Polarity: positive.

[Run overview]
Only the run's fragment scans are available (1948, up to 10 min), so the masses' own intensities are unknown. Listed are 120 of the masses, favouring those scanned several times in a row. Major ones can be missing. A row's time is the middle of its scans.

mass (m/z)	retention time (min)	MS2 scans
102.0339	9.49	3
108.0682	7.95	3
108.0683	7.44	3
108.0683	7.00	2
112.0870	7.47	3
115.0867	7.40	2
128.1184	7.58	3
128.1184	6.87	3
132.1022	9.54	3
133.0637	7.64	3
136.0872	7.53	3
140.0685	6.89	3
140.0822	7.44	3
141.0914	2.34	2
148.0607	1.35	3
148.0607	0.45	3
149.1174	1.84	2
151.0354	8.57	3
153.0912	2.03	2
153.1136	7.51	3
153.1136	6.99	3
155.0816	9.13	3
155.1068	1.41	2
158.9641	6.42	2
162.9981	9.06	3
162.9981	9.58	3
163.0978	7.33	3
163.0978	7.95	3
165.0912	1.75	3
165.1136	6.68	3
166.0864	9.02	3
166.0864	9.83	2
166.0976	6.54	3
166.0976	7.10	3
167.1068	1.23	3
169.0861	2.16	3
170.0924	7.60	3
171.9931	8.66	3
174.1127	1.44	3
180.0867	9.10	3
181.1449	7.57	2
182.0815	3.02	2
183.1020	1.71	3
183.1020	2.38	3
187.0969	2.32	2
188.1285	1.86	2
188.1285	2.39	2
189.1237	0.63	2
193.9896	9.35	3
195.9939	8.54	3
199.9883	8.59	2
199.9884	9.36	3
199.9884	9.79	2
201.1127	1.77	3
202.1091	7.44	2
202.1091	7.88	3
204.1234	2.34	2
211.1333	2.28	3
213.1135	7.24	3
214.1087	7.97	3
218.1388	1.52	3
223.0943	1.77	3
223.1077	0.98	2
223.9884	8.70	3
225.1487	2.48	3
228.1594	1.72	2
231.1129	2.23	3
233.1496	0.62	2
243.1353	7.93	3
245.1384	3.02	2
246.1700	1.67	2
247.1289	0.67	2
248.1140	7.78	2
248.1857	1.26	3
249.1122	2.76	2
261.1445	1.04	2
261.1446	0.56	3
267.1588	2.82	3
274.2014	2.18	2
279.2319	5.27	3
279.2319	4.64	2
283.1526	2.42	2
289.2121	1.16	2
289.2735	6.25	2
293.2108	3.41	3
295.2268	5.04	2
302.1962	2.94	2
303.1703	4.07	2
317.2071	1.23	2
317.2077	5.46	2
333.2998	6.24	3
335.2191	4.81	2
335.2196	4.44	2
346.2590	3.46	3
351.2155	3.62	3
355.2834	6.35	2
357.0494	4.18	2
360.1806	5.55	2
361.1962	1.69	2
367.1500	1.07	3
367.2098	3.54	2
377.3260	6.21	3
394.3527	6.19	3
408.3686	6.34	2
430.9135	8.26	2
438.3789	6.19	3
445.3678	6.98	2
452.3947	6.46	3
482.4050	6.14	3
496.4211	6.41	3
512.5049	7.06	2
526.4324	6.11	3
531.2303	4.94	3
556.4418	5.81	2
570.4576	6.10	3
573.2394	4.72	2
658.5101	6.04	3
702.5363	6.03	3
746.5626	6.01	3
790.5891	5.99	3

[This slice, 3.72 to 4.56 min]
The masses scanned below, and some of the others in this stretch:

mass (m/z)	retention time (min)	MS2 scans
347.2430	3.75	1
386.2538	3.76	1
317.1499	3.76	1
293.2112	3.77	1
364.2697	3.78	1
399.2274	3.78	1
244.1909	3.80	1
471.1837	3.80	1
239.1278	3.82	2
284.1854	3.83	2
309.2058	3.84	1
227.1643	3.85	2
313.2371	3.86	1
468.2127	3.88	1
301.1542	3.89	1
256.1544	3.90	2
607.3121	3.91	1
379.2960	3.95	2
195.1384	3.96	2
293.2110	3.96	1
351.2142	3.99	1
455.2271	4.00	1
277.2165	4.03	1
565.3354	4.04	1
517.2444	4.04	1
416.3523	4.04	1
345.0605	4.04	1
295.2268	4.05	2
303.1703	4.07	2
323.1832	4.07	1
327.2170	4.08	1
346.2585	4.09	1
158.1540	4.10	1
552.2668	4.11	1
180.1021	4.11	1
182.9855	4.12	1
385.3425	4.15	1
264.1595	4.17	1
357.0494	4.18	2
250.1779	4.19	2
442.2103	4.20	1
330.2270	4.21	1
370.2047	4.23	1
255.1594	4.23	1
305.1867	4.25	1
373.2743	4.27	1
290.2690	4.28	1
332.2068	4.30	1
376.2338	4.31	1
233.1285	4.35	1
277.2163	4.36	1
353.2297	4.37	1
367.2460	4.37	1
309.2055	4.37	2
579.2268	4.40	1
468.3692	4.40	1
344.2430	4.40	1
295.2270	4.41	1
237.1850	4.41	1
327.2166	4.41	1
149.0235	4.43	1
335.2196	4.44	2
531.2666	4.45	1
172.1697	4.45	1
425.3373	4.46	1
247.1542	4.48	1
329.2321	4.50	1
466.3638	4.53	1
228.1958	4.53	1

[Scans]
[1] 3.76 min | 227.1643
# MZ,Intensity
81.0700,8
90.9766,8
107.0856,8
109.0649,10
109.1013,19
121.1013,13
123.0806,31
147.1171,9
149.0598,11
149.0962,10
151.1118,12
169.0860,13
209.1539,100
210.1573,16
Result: Composition C13H23O3+; not identified further.
Annotated peaks: 81.0700 = C6H9+ | 107.0856 = C8H11+ | 109.0649 = C7H9O+ | 109.1013 = C8H13+ | 121.1013 = C9H13+ | 123.0806 = C8H11O+ | 147.1171 = C11H15+ | 149.0962 = C10H13O+ | 151.1118 = C10H15O+ (loss of C3H8O2) | 169.0860 = C9H13O3+ (loss of C4H10) | 209.1539 = C13H21O2+ (loss of H2O)

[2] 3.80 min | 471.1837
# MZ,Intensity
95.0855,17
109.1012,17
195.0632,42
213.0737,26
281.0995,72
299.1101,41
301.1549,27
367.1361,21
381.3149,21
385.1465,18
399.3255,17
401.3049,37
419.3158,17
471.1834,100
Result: Low-mass fragments fit 109.1012 C8H13+, 95.0855 C7H11+.

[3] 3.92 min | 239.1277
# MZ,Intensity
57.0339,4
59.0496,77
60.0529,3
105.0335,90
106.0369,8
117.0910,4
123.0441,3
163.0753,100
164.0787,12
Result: Ion C13H19O4+, likely [M+H]+ of C13H18O4; structure open. Likely class: Benzene and substituted derivatives.
Annotated peaks: 59.0496 = C3H7O+ | 105.0335 = C7H5O+ | 163.0753 = C10H11O2+ (loss of C3H8O2)
Possible structures for C13H18O4 [M+H]+ (probability): 1-(1-hydroxypropan-2-yloxy)propan-2-yl benzoate, CC(CO)OCC(C)OC(=O)c1ccccc1, p=5% | 3-(3-hydroxypropoxy)propyl benzoate, O=C(OCCCOCCCO)c1ccccc1, p=4% | 1-(2-hydroxypropoxy)propan-2-yl benzoate, CC(O)COCC(C)OC(=O)c1ccccc1, p=3% | something else, p=88%

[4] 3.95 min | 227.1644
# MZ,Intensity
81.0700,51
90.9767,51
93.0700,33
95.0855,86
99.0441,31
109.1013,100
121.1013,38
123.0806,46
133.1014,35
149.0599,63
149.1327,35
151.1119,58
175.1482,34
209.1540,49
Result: Ion C13H23O3+, likely [M+H]+ of C13H22O3; structure open.
Annotated peaks: 81.0700 = C6H9+ | 93.0700 = C7H9+ | 95.0855 = C7H11+ | 99.0441 = C5H7O2+ | 109.1013 = C8H13+ | 121.1013 = C9H13+ | 123.0806 = C8H11O+ | 133.1014 = C10H13+ | 149.1327 = C11H17+ (loss of C2H6O3) | 151.1119 = C10H15O+ (loss of C3H8O2) | 209.1540 = C13H21O2+ (loss of H2O)
Possible structures for C13H22O3 [M+H]+ (probability): 5,5-dimethyl-11,12-dioxatricyclo[8.2.1.01,6]tridecan-10-ol, CC1(C)CCCC23CC(O)(CCCC12)OO3, p=6% | 6,6-dimethyl-2,5,10-undecanetrione, CC(=O)CCCC(C)(C)C(=O)CCC(C)=O, p=4% | something else, p=90%

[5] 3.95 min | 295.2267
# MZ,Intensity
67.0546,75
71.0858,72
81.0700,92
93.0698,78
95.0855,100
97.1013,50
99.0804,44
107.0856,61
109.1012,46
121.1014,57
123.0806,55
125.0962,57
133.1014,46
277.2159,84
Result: Composition C18H31O3+; not identified further.
Annotated peaks: 67.0546 = C5H7+ | 71.0858 = C5H11+ | 81.0700 = C6H9+ | 93.0698 = C7H9+ | 95.0855 = C7H11+ | 97.1013 = C7H13+ | 99.0804 = C6H11O+ | 107.0856 = C8H11+ | 109.1012 = C8H13+ | 121.1014 = C9H13+ | 123.0806 = C8H11O+ | 125.0962 = C8H13O+ | 133.1014 = C10H13+ | 277.2159 = C18H29O2+ (loss of H2O)

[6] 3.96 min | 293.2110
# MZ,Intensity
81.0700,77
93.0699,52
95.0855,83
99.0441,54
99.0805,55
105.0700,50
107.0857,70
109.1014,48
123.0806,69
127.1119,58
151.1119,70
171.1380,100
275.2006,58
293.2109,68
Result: Composition C18H29O3+; not identified further.
Annotated peaks: 81.0700 = C6H9+ | 93.0699 = C7H9+ | 95.0855 = C7H11+ | 99.0441 = C5H7O2+ | 99.0805 = C6H11O+ | 105.0700 = C8H9+ | 107.0857 = C8H11+ | 109.1014 = C8H13+ | 123.0806 = C8H11O+ | 127.1119 = C8H15O+ | 151.1119 = C10H15O+ | 171.1380 = C10H19O2+ | 275.2006 = C18H27O2+ (loss of H2O) | 293.2109 = precursor

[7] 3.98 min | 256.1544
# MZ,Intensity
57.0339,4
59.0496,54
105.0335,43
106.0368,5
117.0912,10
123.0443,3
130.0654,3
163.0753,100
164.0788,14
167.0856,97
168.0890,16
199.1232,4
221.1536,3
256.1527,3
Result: Elutes with scan 3, and the two masses fit one molecule, C13H18O4, as [M+H]+ there and [M+NH4]+ here. The ion is then C13H22NO4+.
Annotated peaks: 59.0496 = C3H7O+ | 105.0335 = C7H5O+ | 117.0912 = C6H13O2+ | 163.0753 = C10H11O2+ | 167.0856 = C13H11+ | 256.1527 = precursor
Possible structures for C13H18O4 [M+NH4]+ (probability): 1-(2-hydroxypropoxy)propan-2-yl benzoate, CC(O)COCC(C)OC(=O)c1ccccc1, p=14% | 1-(1-hydroxypropan-2-yloxy)propan-2-yl benzoate, CC(CO)OCC(C)OC(=O)c1ccccc1, p=9% | 2-(2-hydroxypropoxy)propyl benzoate, CC(O)COC(C)COC(=O)c1ccccc1, p=5% | 2-(1-hydroxypropan-2-yloxy)propyl benzoate, CC(CO)OC(C)COC(=O)c1ccccc1, p=4% | 3-(3-hydroxypropoxy)propyl benzoate, O=C(OCCCOCCCO)c1ccccc1, p=3% | something else, p=65%

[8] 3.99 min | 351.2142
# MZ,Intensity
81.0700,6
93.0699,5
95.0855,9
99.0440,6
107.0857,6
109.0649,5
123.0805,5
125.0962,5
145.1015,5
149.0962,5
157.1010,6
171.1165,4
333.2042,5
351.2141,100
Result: Ion C18H32NaO5+, likely [M+Na]+ of C18H32O5; structure open. This ion alone may not settle the call.
Annotated peaks: 81.0700 = C6H9+ | 93.0699 = C7H9+ | 95.0855 = C7H11+ | 99.0440 = C5H7O2+ | 107.0857 = C8H11+ | 109.0649 = C7H9O+ | 123.0805 = C8H11O+ | 125.0962 = C8H13O+ | 145.1015 = C11H13+ | 149.0962 = C10H13O+ | 157.1010 = C12H13+ | 171.1165 = C13H15+ | 333.2042 = C18H30NaO4+ (loss of H2O) | 351.2141 = precursor

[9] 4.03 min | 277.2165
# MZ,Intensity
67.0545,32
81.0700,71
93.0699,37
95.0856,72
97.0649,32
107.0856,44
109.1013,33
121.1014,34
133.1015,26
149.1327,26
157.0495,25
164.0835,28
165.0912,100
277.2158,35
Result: Level 4: C18H29O2+.
Annotated peaks: 67.0545 = C5H7+ | 81.0700 = C6H9+ | 93.0699 = C7H9+ | 95.0856 = C7H11+ | 97.0649 = C6H9O+ | 107.0856 = C8H11+ | 109.1013 = C8H13+ | 121.1014 = C9H13+ | 133.1015 = C10H13+ | 149.1327 = C11H17+ | 164.0835 = C10H12O2+• | 165.0912 = C10H13O2+ | 277.2158 = precursor

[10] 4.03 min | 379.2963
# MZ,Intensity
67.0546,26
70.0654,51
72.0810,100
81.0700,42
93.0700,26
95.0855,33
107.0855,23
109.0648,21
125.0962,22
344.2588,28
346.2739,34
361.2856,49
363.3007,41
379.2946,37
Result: Ion formula probably C22H39N2O3+.
Annotated peaks: 67.0546 = C5H7+ | 70.0654 = C4H8N+ | 72.0810 = C4H10N+ | 81.0700 = C6H9+ | 93.0700 = C7H9+ | 95.0855 = C7H11+ | 107.0855 = C8H11+ | 109.0648 = C7H9O+ | 125.0962 = C8H13O+ | 344.2588 = C22H34NO2+ (loss of H2O + NH3) | 361.2856 = C22H37N2O2+ (loss of H2O) | 379.2946 = precursor

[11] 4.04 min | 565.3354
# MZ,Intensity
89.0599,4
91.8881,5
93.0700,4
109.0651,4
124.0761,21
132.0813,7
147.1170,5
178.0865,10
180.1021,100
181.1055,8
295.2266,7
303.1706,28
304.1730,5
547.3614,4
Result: Low-mass fragments fit 147.1170 C11H15+, 132.0813 C9H10N+, 124.0761 C7H10NO+.

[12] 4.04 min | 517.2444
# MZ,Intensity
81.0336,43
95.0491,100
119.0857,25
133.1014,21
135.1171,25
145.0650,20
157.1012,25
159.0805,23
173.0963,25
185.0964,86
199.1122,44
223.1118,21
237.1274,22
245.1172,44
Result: Ion C28H37O9+, likely [M+H]+ of C28H36O9; structure open.
Annotated peaks: 81.0336 = C5H5O+ | 95.0491 = C6H7O+ | 119.0857 = C9H11+ | 133.1014 = C10H13+ | 135.1171 = C10H15+ | 145.0650 = C10H9O+ | 157.1012 = C12H13+ | 159.0805 = C11H11O+ | 173.0963 = C12H13O+ | 185.0964 = C13H13O+ | 199.1122 = C14H15O+ | 223.1118 = C16H15O+ | 237.1274 = C17H17O+ | 245.1172 = C15H17O3+

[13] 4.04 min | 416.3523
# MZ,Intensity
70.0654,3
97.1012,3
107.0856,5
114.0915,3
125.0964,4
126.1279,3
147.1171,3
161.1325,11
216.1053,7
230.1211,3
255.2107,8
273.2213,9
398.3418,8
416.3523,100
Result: [M+H]+ of C27H45NO2, probably Tomatidine, CC1CCC2(NC1)OC1CC3C4CCC5CC(O)CCC5(C)C4CCC3(C)C1C2C. Likely class: Steroids and steroid derivatives.
Annotated peaks: 70.0654 = C4H8N+ | 97.1012 = C7H13+ | 107.0856 = C8H11+ | 114.0915 = C6H12NO+ | 125.0964 = C8H13O+ | 126.1279 = C8H16N+ | 147.1171 = C11H15+ | 161.1325 = C12H17+ | 255.2107 = C19H27+ | 273.2213 = C19H29O+ | 398.3418 = C27H44NO+ (loss of H2O) | 416.3523 = precursor
Possible structures for C27H45NO2 [M+H]+ (probability): Tomatidine, CC1CCC2(NC1)OC1CC3C4CCC5CC(O)CCC5(C)C4CCC3(C)C1C2C, p=79% | something else, p=21%

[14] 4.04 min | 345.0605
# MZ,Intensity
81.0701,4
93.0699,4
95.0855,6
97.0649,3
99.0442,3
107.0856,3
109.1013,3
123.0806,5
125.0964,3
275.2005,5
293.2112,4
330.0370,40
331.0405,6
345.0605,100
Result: Ion C17H13O8+, likely [M+H]+ of C17H12O8; structure open.
Annotated peaks: 99.0442 = C5H7O2+ | 330.0370 = C16H10O8+• | 345.0605 = precursor

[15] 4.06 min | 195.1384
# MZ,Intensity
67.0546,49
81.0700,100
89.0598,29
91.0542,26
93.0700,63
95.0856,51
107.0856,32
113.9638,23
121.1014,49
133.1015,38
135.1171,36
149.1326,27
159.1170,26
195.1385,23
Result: Composition C12H19O2+; not identified further.
Annotated peaks: 67.0546 = C5H7+ | 81.0700 = C6H9+ | 91.0542 = C7H7+ | 93.0700 = C7H9+ | 95.0856 = C7H11+ | 107.0856 = C8H11+ (loss of C4H8O2) | 121.1014 = C9H13+ (loss of C3H6O2) | 133.1015 = C10H13+ (loss of C2H6O2) | 135.1171 = C10H15+ (loss of C2H4O2) | 149.1326 = C11H17+ (loss of CH2O2) | 159.1170 = C12H15+ (loss of 2 H2O) | 195.1385 = precursor

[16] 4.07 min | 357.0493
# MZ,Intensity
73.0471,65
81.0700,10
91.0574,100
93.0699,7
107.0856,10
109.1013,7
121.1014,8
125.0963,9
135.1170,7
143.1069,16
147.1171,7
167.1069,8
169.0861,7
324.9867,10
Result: Low-mass fragments fit 147.1171 C11H15+, 143.1069 C8H15O2+, 135.1170 C10H15+, 125.0963 C8H13O+, 121.1014 C9H13+, 109.1013 C8H13+, 107.0856 C8H11+, 93.0699 C7H9+, 81.0700 C6H9+.

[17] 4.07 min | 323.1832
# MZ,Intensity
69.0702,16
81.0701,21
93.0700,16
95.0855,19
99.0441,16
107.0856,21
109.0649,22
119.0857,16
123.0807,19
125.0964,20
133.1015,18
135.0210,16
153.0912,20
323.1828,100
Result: Ion C16H28NaO5+, likely [M+Na]+ of C16H28O5; structure open. This ion alone may not settle the call.
Annotated peaks: 69.0702 = C5H9+ | 81.0701 = C6H9+ | 93.0700 = C7H9+ | 95.0855 = C7H11+ | 99.0441 = C5H7O2+ | 107.0856 = C8H11+ | 109.0649 = C7H9O+ | 119.0857 = C9H11+ | 123.0807 = C8H11O+ | 125.0964 = C8H13O+ | 133.1015 = C10H13+ | 153.0912 = C9H13O2+ | 323.1828 = precursor

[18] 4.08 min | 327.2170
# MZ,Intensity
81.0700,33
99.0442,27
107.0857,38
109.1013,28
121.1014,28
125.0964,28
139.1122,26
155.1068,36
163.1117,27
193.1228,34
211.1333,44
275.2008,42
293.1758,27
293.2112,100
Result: Composition C18H31O5+; not identified further.
Annotated peaks: 81.0700 = C6H9+ | 99.0442 = C5H7O2+ | 107.0857 = C8H11+ | 109.1013 = C8H13+ | 121.1014 = C9H13+ | 125.0964 = C8H13O+ | 139.1122 = C9H15O+ | 155.1068 = C9H15O2+ | 163.1117 = C11H15O+ | 193.1228 = C12H17O2+ | 211.1333 = C12H19O3+ | 293.1758 = C17H25O4+

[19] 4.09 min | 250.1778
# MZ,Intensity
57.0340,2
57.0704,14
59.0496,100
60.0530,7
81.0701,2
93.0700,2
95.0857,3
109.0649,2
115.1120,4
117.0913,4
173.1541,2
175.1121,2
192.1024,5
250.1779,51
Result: [M+Na]+ of C13H25NO2; a weak lead is 13-aminotridec-8-enoic acid, NCCCCC=CCCCCCCC(=O)O or something close to it. Likely class: Fatty Acyls. This ion alone may not settle the call.
Annotated peaks: 57.0704 = C4H9+ | 59.0496 = C3H7O+ | 250.1779 = precursor

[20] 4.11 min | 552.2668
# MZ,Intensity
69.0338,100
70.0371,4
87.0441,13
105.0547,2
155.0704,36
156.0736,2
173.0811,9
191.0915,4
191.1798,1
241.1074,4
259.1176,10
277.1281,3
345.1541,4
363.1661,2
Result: [M+NH4]+ of C24H38O13, probably CC(O)CC(=O)OC(C)CC(=O)OC(C)CC(=O)OC(C)CC(=O)OC(C)CC(=O)OC(C)CC(=O)O. Likely class: Carboxylic acids and derivatives.
Annotated peaks: 69.0338 = C4H5O+ | 87.0441 = C4H7O2+ | 155.0704 = C8H11O3+ | 173.0811 = C8H13O4+ | 259.1176 = C12H19O6+
Possible structures for C24H38O13 [M+NH4]+ (probability): CC(O)CC(=O)OC(C)CC(=O)OC(C)CC(=O)OC(C)CC(=O)OC(C)CC(=O)OC(C)CC(=O)O, p=79% | something else, p=21%

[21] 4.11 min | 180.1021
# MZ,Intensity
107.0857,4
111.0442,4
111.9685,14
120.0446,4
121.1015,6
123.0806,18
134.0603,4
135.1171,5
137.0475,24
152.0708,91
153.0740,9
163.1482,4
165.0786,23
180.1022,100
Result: Composition C10H14NO2+; not identified further. Possibly formed in the source.
Annotated peaks: 107.0857 = C8H11+ (loss of C2H3NO2) | 111.0442 = C6H7O2+ (loss of C4H7N) | 120.0446 = C7H6NO+ (loss of C3H8O) | 121.1015 = C9H13+ (loss of CHNO2) | 123.0806 = C8H11O+ (loss of C2H3NO) | 137.0475 = C7H7NO2+• | 152.0708 = C8H10NO2+ (loss of C2H4) | 165.0786 = C9H11NO2+• | 180.1022 = precursor

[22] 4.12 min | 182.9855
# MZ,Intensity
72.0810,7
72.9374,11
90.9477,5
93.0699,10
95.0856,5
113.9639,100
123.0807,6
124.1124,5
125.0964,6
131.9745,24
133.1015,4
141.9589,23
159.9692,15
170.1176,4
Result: Reads as inorganic or metal-containing ion.

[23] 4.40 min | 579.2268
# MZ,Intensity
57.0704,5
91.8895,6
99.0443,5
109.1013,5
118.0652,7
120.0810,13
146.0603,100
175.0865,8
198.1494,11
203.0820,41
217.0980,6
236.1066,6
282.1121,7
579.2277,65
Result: [M+Na]+ of C33H33FN2O5; a weak lead is CC(C)c1c(C(=O)Nc2ccccc2)c(-c2ccccc2)c(-c2ccc(F)cc2)n1CCC(=O)CC(O)CC(=O)O or something close to it. Likely class: Pyrroles. This ion alone may not settle the call.
Annotated peaks: 57.0704 = C4H9+ | 99.0443 = C5H7O2+ | 109.1013 = C8H13+ | 118.0652 = C8H8N+ | 120.0810 = C8H10N+ | 146.0603 = C9H8NO+ | 198.1494 = C11H20NO2+ | 579.2277 = precursor

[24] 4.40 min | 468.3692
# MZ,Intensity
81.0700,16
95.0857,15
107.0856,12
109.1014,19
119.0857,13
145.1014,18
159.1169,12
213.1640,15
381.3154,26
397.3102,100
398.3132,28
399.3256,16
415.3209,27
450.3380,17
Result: [M+NH4]+ of C27H46O5. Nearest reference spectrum trihydroxycholestanoic acid, CC(CCCC(C)C1CCC2C3C(O)CC4CC(O)CCC4(C)C3CC(O)C12C)C(=O)O; the fit is partial, so an isomer is as likely. The spectrum does not separate it from CCC1C(O)C2C(CC(O)C3(C)C(C(C)CC(C)C(=O)O)CCC23)C2(C)CCC(O)CC12.
Annotated peaks: 81.0700 = C6H9+ | 95.0857 = C7H11+ | 107.0856 = C8H11+ | 109.1014 = C8H13+ | 119.0857 = C9H11+ | 145.1014 = C11H13+ | 159.1169 = C12H15+ | 213.1640 = C16H21+ | 397.3102 = C27H41O2+ | 415.3209 = C27H43O3+ (loss of 2 H2O + NH3)

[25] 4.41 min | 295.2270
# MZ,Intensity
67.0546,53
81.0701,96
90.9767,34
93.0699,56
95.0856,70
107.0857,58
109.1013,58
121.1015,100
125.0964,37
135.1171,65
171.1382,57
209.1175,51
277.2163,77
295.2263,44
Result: Composition C18H31O3+; not identified further.
Annotated peaks: 67.0546 = C5H7+ | 81.0701 = C6H9+ | 93.0699 = C7H9+ | 95.0856 = C7H11+ | 107.0857 = C8H11+ | 109.1013 = C8H13+ | 121.1015 = C9H13+ | 125.0964 = C8H13O+ | 135.1171 = C10H15+ | 171.1382 = C10H19O2+ | 209.1175 = C12H17O3+ (loss of C6H14) | 277.2163 = C18H29O2+ (loss of H2O) | 295.2263 = precursor

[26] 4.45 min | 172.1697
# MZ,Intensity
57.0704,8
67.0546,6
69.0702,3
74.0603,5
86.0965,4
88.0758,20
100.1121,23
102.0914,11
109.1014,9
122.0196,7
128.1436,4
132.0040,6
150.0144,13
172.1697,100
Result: Ion C10H22NO+, likely [M+H]+ of C10H21NO; structure open.
Annotated peaks: 57.0704 = C4H9+ | 67.0546 = C5H7+ | 69.0702 = C5H9+ | 74.0603 = C3H8NO+ (loss of C7H14) | 86.0965 = C5H12N+ (loss of C5H10O) | 88.0758 = C4H10NO+ (loss of C6H12) | 100.1121 = C6H14N+ (loss of C4H8O) | 102.0914 = C5H12NO+ (loss of C5H10) | 109.1014 = C8H13+ | 128.1436 = C8H18N+ (loss of C2H4O) | 172.1697 = precursor
Possible structures for C10H21NO [M+H]+ (probability): N,N-Dimethyloctanamide, CCCCCCCC(=O)N(C)C, p=8% | N-pentylpentanamide, CCCCCNC(=O)CCCC, p=5% | Decanamide, CCCCCCCCCC(N)=O, p=5% | something else, p=82%

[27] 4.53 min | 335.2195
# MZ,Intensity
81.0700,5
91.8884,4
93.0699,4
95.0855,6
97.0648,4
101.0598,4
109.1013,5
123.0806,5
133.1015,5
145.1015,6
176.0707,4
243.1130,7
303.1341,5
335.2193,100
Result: Low-mass fragments fit 133.1015 C10H13+, 123.0806 C8H11O+, 109.1013 C8H13+, 101.0598 C5H9O2+, 97.0648 C6H9O+, 95.0855 C7H11+, 93.0699 C7H9+, 81.0700 C6H9+.

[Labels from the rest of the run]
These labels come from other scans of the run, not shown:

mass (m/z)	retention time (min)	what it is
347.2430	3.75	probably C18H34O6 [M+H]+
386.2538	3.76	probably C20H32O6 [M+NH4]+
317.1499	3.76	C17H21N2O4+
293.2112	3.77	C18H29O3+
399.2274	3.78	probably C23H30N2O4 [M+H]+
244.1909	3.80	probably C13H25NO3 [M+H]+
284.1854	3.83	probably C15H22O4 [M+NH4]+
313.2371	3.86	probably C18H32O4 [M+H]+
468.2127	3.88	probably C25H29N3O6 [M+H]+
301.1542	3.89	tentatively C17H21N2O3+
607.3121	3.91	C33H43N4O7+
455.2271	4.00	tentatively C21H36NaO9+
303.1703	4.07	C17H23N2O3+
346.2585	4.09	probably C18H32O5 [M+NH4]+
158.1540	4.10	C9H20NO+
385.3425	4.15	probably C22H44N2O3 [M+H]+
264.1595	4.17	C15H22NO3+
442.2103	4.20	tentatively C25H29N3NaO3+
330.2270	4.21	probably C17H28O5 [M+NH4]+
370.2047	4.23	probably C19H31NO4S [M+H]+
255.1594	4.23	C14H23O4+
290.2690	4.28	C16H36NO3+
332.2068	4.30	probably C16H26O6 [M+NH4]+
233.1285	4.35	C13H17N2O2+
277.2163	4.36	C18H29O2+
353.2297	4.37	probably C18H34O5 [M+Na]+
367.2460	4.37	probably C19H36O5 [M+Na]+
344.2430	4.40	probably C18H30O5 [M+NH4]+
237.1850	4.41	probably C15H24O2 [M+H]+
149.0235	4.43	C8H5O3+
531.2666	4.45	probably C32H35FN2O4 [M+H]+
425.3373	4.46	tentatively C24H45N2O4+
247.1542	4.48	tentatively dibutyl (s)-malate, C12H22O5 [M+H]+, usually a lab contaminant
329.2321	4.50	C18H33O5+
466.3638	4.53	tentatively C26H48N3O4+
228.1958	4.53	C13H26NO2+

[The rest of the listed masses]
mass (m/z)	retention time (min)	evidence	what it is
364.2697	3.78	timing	probably [M+NH4]+ of the molecule that gives 347.2430 (C18H34O6)
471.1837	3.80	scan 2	unlabelled
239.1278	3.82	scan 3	probably C13H18O4 [M+H]+
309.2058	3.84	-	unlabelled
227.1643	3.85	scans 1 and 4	probably C13H22O3 [M+H]+
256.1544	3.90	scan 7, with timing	probably [M+NH4]+ of the molecule that gives 239.1278 (C13H18O4)
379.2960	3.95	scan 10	tentatively C22H39N2O3+
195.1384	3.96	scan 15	C12H19O2+
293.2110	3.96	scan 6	C18H29O3+
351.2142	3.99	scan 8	probably C18H32O5 [M+Na]+
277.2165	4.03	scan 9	C18H29O2+
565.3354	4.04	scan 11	unlabelled
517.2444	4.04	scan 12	probably C28H36O9 [M+H]+
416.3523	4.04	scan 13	likely Tomatidine, C27H45NO2 [M+H]+
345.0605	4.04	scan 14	probably C17H12O8 [M+H]+
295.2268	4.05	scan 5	C18H31O3+
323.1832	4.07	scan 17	probably C16H28O5 [M+Na]+
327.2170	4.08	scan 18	C18H31O5+
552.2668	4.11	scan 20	likely CC(O)CC(=O)OC(C)CC(=O)OC(C)CC(=O)OC(C)CC(=O)OC(C)CC(=O)OC(C)CC(=O)O, C24H38O13 [M+NH4]+, usually a lab contaminant
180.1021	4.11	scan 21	C10H14NO2+
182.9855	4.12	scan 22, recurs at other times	probably an inorganic or metal-containing ion (perhaps background, or a peak's tail)
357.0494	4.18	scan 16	unlabelled
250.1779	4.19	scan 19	tentatively 13-aminotridec-8-enoic acid or an isomer, C13H25NO2 [M+Na]+
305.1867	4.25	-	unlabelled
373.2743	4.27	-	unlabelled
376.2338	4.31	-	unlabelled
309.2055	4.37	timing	probably [M+H-H2O]+ of the molecule that gives 344.2430 (C18H30O5)
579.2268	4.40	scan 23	tentatively CC(C)c1c(C(=O)Nc2ccccc2)c(-c2ccccc2)c(-c2ccc(F)cc2)n1CCC(=O)CC(O)CC(=O)O or an isomer, C33H33FN2O5 [M+Na]+
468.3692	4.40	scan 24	tentatively trihydroxycholestanoic acid or an isomer, C27H46O5 [M+NH4]+
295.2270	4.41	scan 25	C18H31O3+
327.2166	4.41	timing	probably [M+H]+ of the molecule that gives 344.2430 (C18H30O5)
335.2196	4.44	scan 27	unlabelled
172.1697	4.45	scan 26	probably C10H21NO [M+H]+

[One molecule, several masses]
- At 3.75 min, 2 masses probably come from one molecule, C18H34O6: 347.2430 [M+H]+ and 364.2697 [M+NH4]+.
- At 3.82 min, 2 masses probably come from one molecule, C13H18O4: 239.1278 [M+H]+ and 256.1544 [M+NH4]+.
- At 4.40 min, 3 masses probably come from one molecule, C18H30O5: 344.2430 [M+NH4]+, 327.2166 [M+H]+ and 309.2055 [M+H-H2O]+.